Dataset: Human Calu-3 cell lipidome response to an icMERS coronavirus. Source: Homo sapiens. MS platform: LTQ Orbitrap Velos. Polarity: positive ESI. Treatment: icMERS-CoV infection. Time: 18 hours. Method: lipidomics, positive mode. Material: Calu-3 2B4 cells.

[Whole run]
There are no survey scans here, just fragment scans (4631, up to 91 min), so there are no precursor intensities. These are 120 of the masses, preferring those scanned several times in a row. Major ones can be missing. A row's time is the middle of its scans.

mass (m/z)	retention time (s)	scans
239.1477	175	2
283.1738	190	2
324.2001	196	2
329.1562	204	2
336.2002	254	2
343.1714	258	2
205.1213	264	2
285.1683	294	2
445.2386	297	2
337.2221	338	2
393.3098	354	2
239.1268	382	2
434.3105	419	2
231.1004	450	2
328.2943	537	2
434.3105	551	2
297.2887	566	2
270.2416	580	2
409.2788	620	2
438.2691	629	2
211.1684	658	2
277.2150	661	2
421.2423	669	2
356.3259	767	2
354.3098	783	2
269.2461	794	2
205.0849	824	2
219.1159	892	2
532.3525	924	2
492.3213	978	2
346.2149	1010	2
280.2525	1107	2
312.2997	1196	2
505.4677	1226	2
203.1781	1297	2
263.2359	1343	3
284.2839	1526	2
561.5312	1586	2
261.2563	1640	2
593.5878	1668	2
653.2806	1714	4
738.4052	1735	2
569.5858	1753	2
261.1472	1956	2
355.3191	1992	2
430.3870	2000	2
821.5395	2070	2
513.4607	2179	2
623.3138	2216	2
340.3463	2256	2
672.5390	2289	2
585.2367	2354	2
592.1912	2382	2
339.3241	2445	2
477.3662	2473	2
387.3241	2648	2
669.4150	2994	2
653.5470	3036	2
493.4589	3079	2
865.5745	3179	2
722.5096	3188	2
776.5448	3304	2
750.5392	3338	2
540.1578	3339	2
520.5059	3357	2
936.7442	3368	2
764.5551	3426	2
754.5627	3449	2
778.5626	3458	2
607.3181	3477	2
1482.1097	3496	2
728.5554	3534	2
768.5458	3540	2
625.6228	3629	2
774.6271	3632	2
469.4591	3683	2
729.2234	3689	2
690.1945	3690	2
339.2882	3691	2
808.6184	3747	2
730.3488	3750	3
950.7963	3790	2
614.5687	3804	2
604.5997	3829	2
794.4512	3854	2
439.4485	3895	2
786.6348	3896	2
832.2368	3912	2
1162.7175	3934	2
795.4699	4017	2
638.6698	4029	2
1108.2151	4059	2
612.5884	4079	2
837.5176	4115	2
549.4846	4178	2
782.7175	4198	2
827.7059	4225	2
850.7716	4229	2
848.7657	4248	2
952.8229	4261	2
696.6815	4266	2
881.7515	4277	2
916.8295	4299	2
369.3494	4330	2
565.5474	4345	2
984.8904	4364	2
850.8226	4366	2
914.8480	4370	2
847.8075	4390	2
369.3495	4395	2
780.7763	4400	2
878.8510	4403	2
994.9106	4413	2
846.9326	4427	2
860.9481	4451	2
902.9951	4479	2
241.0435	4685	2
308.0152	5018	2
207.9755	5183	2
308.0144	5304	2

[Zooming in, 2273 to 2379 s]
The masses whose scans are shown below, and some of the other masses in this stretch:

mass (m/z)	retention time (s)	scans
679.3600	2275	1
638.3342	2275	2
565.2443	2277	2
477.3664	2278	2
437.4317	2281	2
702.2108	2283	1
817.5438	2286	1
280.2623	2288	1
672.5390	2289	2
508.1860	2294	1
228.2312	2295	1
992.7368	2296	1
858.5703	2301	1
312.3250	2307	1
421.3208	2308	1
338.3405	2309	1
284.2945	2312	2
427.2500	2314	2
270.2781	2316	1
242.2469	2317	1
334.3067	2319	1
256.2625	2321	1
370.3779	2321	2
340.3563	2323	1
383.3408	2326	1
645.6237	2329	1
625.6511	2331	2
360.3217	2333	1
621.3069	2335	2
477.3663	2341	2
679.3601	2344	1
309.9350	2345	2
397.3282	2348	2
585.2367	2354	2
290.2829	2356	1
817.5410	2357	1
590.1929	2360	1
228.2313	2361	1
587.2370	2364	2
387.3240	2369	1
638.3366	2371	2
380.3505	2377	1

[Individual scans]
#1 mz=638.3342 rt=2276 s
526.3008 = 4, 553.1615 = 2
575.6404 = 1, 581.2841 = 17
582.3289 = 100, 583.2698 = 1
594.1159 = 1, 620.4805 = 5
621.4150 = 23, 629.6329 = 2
Tentative composition C33H54NO7P2+. This ion alone may not settle the call.

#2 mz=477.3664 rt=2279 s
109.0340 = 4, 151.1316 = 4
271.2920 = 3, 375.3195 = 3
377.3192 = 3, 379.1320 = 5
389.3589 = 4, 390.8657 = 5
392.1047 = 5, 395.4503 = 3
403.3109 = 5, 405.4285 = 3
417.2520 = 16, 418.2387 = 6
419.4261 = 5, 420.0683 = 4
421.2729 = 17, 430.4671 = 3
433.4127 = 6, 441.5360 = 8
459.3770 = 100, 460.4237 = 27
Tentative composition C28H49N2O4+. This scan alone may not settle the call.

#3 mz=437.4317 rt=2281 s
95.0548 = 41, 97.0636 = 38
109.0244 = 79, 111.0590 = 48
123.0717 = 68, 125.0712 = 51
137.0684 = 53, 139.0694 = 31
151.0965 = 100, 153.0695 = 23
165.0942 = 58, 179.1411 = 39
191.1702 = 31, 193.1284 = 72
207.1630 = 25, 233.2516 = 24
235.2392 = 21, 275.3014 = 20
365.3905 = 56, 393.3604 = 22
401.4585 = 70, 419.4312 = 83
Composition C29H57O2+; not identified further. This scan alone may not settle the call. Much of the strong signal is not assigned to this ion.

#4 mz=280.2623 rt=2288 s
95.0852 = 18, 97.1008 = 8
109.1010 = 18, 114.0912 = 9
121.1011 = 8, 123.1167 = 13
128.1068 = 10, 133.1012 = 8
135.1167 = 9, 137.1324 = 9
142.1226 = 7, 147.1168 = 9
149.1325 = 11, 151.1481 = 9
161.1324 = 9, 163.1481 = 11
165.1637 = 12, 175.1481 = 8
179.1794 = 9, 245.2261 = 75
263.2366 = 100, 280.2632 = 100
A weak lead: FA 18:2 amide, C18H33NO, [M+H]+.
Annotated peaks:
95.0852 C7H11+
97.1008 C7H13+
109.1010 C8H13+
114.0912 C6H12NO+
121.1011 C9H13+
123.1167 C9H15+
128.1068 C7H14NO+
133.1012 C10H13+
135.1167 C10H15+
137.1324 C10H17+
142.1226 C8H16NO+
147.1168 C11H15+
149.1325 C11H17+
151.1481 C11H19+
163.1481 C12H19+
165.1637 C12H21+
179.1794 C13H23+
245.2261 C18H29+ loss of H2O + NH3
263.2366 C18H31O+ loss of NH3
280.2632 C18H34NO+ precursor

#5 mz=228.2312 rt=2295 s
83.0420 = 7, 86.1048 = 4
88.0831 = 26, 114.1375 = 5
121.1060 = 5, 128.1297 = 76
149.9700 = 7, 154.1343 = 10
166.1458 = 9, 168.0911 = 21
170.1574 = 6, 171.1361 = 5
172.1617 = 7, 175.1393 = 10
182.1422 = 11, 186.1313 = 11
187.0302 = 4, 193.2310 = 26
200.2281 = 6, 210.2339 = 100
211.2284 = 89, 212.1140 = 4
Tentative composition C14H30NO+. This scan alone may not settle the call. Much of the strong signal is not assigned to this ion.

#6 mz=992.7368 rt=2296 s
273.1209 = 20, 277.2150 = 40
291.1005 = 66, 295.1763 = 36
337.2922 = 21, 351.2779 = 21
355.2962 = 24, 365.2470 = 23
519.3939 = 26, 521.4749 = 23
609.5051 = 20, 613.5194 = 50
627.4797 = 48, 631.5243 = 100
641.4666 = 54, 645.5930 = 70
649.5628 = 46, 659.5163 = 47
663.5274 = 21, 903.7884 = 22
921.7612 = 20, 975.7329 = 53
Tentative composition C57H102NO12+. This scan alone may not settle the call.

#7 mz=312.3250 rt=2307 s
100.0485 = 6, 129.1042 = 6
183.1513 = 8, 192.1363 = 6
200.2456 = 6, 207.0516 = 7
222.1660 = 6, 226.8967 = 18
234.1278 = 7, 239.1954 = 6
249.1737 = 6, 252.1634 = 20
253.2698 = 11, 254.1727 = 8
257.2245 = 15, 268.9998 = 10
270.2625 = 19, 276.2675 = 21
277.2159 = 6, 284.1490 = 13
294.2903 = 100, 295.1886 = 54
Tentative composition C20H42NO+. This scan alone may not settle the call.

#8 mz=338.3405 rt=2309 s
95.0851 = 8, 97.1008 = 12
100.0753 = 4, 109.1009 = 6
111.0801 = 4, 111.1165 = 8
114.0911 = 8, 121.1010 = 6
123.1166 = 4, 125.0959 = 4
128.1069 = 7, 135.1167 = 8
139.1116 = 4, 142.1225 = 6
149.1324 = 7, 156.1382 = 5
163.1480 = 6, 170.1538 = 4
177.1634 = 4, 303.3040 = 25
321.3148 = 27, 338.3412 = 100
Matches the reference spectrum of FA 22:1 amide: C22H43NO, ion [M+H]+. The chain is known only by its carbons and double bonds. Class: fatty acid amide.
Annotated peaks:
97.1008 C7H13+
109.1009 C8H13+
111.1165 C8H15+
114.0911 C6H12NO+
121.1010 C9H13+
123.1166 C9H15+
128.1069 C7H14NO+
135.1167 C10H15+
139.1116 C9H15O+
142.1225 C8H16NO+
149.1324 C11H17+
156.1382 C9H18NO+
163.1480 C12H19+
170.1538 C10H20NO+
177.1634 C13H21+
303.3040 C22H39+ loss of H2O + NH3
321.3148 C22H41O+ loss of NH3
338.3412 C22H44NO+ precursor

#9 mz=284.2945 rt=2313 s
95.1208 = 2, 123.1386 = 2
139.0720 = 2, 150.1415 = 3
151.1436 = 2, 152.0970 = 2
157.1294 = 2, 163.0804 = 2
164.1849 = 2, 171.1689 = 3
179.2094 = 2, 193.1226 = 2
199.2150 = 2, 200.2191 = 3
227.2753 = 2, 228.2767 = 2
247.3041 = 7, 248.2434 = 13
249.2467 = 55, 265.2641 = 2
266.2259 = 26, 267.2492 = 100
Tentative composition C18H38NO+. This scan alone may not settle the call. Much of the strong signal is not assigned to this ion.

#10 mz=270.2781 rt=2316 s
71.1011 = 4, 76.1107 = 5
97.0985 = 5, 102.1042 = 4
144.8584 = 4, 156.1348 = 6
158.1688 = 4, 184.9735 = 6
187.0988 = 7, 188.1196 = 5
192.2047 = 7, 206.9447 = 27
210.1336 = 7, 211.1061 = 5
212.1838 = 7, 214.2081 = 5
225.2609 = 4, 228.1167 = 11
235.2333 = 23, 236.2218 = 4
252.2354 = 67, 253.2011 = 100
Tentative composition C17H36NO+. This scan alone may not settle the call. Much of the strong signal is not assigned to this ion.

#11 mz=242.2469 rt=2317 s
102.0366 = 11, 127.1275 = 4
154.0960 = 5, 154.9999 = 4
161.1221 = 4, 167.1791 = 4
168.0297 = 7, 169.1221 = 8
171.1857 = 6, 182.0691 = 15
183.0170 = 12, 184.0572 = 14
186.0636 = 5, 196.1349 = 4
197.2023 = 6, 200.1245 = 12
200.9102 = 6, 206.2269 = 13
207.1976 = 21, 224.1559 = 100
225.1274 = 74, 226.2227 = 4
Tentative composition C15H32NO+. This scan alone may not settle the call. Much of the strong signal is not assigned to this ion.

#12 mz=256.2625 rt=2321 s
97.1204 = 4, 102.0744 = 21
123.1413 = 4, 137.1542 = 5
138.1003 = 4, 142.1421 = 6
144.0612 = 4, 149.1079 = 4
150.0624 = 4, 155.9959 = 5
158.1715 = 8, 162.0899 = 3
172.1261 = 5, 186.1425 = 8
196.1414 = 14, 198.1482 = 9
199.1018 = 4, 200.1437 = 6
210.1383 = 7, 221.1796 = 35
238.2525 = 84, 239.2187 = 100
Tentative composition C16H34NO+. Much of the strong signal is not assigned to this ion.

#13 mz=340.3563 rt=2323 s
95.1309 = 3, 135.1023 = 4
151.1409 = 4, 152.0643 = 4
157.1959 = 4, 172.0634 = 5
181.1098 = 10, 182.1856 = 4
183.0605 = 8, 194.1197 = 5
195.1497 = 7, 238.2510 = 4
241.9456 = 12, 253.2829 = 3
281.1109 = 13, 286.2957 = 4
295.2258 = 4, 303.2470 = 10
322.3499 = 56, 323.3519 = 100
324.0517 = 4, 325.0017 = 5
Tentative composition C22H46NO+. This scan alone may not settle the call.

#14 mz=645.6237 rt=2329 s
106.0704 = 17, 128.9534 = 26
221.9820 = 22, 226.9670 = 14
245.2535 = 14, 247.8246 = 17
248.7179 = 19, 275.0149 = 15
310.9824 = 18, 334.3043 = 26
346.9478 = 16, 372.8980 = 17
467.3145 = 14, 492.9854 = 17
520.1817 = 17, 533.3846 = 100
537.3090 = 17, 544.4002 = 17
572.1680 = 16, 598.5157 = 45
Tentative composition C40H82N2NaO2+. This ion alone may not settle the call.

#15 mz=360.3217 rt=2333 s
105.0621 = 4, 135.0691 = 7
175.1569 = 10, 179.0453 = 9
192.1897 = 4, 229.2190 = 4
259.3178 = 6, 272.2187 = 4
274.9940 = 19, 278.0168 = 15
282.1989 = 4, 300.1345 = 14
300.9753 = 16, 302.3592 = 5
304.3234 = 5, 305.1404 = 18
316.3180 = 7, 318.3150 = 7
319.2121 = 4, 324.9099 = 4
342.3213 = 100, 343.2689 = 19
Composition C22H43NNaO+; not identified further. This ion alone may not settle the call. Much of the strong signal is not assigned to this ion.

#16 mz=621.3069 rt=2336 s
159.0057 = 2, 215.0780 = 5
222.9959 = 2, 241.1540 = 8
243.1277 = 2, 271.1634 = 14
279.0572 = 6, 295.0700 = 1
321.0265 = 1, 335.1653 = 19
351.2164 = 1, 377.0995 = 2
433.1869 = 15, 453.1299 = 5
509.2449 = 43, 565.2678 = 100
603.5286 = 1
Composition C33H51O7P2+; not identified further. This scan alone may not settle the call.

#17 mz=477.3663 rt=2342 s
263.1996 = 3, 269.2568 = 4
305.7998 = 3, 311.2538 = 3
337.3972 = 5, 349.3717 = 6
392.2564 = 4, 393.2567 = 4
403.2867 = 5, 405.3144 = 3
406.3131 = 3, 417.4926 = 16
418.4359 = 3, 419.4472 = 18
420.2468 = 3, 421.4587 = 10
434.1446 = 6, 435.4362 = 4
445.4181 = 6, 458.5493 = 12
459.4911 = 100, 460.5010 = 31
Tentative composition C28H49N2O4+. This scan alone may not settle the call. Much of the strong signal is not assigned to this ion.

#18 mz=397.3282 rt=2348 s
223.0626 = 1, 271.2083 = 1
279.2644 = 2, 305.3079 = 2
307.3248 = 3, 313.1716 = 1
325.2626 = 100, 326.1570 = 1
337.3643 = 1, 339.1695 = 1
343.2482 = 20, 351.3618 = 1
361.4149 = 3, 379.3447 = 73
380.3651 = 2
Tentative composition C24H45O4+. This scan alone may not settle the call. Much of the strong signal is not assigned to this ion.

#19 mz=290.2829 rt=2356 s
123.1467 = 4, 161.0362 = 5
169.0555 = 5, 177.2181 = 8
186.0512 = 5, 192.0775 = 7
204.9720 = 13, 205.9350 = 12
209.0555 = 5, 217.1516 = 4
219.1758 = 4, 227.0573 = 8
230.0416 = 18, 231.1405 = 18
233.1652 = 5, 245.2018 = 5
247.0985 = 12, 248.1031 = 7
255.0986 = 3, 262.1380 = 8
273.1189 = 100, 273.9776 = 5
Tentative composition C20H36N+. Much of the strong signal is not assigned to this ion.

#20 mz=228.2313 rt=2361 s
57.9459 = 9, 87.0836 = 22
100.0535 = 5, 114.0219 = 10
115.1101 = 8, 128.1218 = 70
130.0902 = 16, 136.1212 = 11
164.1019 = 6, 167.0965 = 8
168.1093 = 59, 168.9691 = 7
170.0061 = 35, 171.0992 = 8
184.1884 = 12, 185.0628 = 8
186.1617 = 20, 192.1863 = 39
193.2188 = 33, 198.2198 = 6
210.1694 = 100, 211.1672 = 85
Tentative composition C14H30NO+. This scan alone may not settle the call. Much of the strong signal is not assigned to this ion.

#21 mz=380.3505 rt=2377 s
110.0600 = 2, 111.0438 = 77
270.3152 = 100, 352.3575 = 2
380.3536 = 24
Ion C24H46NO2+, likely [M+H]+ of C24H45NO2; structure open.
Annotated peaks:
111.0438 C6H7O2+
270.3152 C18H40N+
380.3536 C24H46NO2+ precursor
Possible structures for C24H45NO2 [M+H]+ (probability):
0.23 CCCCCCCCCCCCCCCCCCNCc1ccc(CO)o1 (in silico)
0.77 not listed

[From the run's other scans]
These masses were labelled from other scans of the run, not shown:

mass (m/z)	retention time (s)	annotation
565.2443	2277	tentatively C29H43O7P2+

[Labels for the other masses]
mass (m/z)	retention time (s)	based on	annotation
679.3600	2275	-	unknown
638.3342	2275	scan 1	tentatively C33H54NO7P2+
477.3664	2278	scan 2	tentatively C28H49N2O4+
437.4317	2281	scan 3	probably C29H57O2+ (the spectrum may be mixed)
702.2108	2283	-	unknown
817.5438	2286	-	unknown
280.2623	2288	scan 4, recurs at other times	tentatively FA 18:2 amide, C18H33NO [M+H]+ (perhaps background, or a peak's tail)
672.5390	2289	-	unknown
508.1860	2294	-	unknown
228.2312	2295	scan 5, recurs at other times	tentatively C14H30NO+ (the spectrum may be mixed) (perhaps background, or a peak's tail)
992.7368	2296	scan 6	tentatively C57H102NO12+
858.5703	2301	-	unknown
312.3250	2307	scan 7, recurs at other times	tentatively C20H42NO+ (perhaps background, or a peak's tail)
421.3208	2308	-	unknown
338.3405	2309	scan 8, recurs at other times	putatively FA 22:1 amide, C22H43NO [M+H]+, usually a lab contaminant (perhaps background, or a peak's tail)
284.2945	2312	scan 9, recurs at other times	tentatively C18H38NO+ (the spectrum may be mixed) (perhaps background, or a peak's tail)
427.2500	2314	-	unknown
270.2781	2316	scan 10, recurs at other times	tentatively C17H36NO+ (the spectrum may be mixed) (perhaps background, or a peak's tail)
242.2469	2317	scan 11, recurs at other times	tentatively C15H32NO+ (the spectrum may be mixed) (perhaps background, or a peak's tail)
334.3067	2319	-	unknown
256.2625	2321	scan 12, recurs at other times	tentatively C16H34NO+ (the spectrum may be mixed) (perhaps background, or a peak's tail)
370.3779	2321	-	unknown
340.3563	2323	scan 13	tentatively C22H46NO+
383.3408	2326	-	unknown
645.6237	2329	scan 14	tentatively C40H82N2NaO2+
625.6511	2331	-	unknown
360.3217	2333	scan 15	probably C22H43NNaO+ (the spectrum may be mixed)
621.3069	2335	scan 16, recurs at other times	probably C33H51O7P2+ (perhaps background, or a peak's tail)
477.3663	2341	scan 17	tentatively C28H49N2O4+ (the spectrum may be mixed)
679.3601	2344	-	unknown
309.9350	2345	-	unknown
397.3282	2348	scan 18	tentatively C24H45O4+ (the spectrum may be mixed)
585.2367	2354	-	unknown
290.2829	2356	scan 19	tentatively C20H36N+ (the spectrum may be mixed)
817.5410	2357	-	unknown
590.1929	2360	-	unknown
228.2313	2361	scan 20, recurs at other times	tentatively C14H30NO+ (the spectrum may be mixed) (perhaps background, or a peak's tail)
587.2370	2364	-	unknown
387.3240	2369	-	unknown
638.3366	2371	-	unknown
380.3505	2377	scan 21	probably C24H45NO2 [M+H]+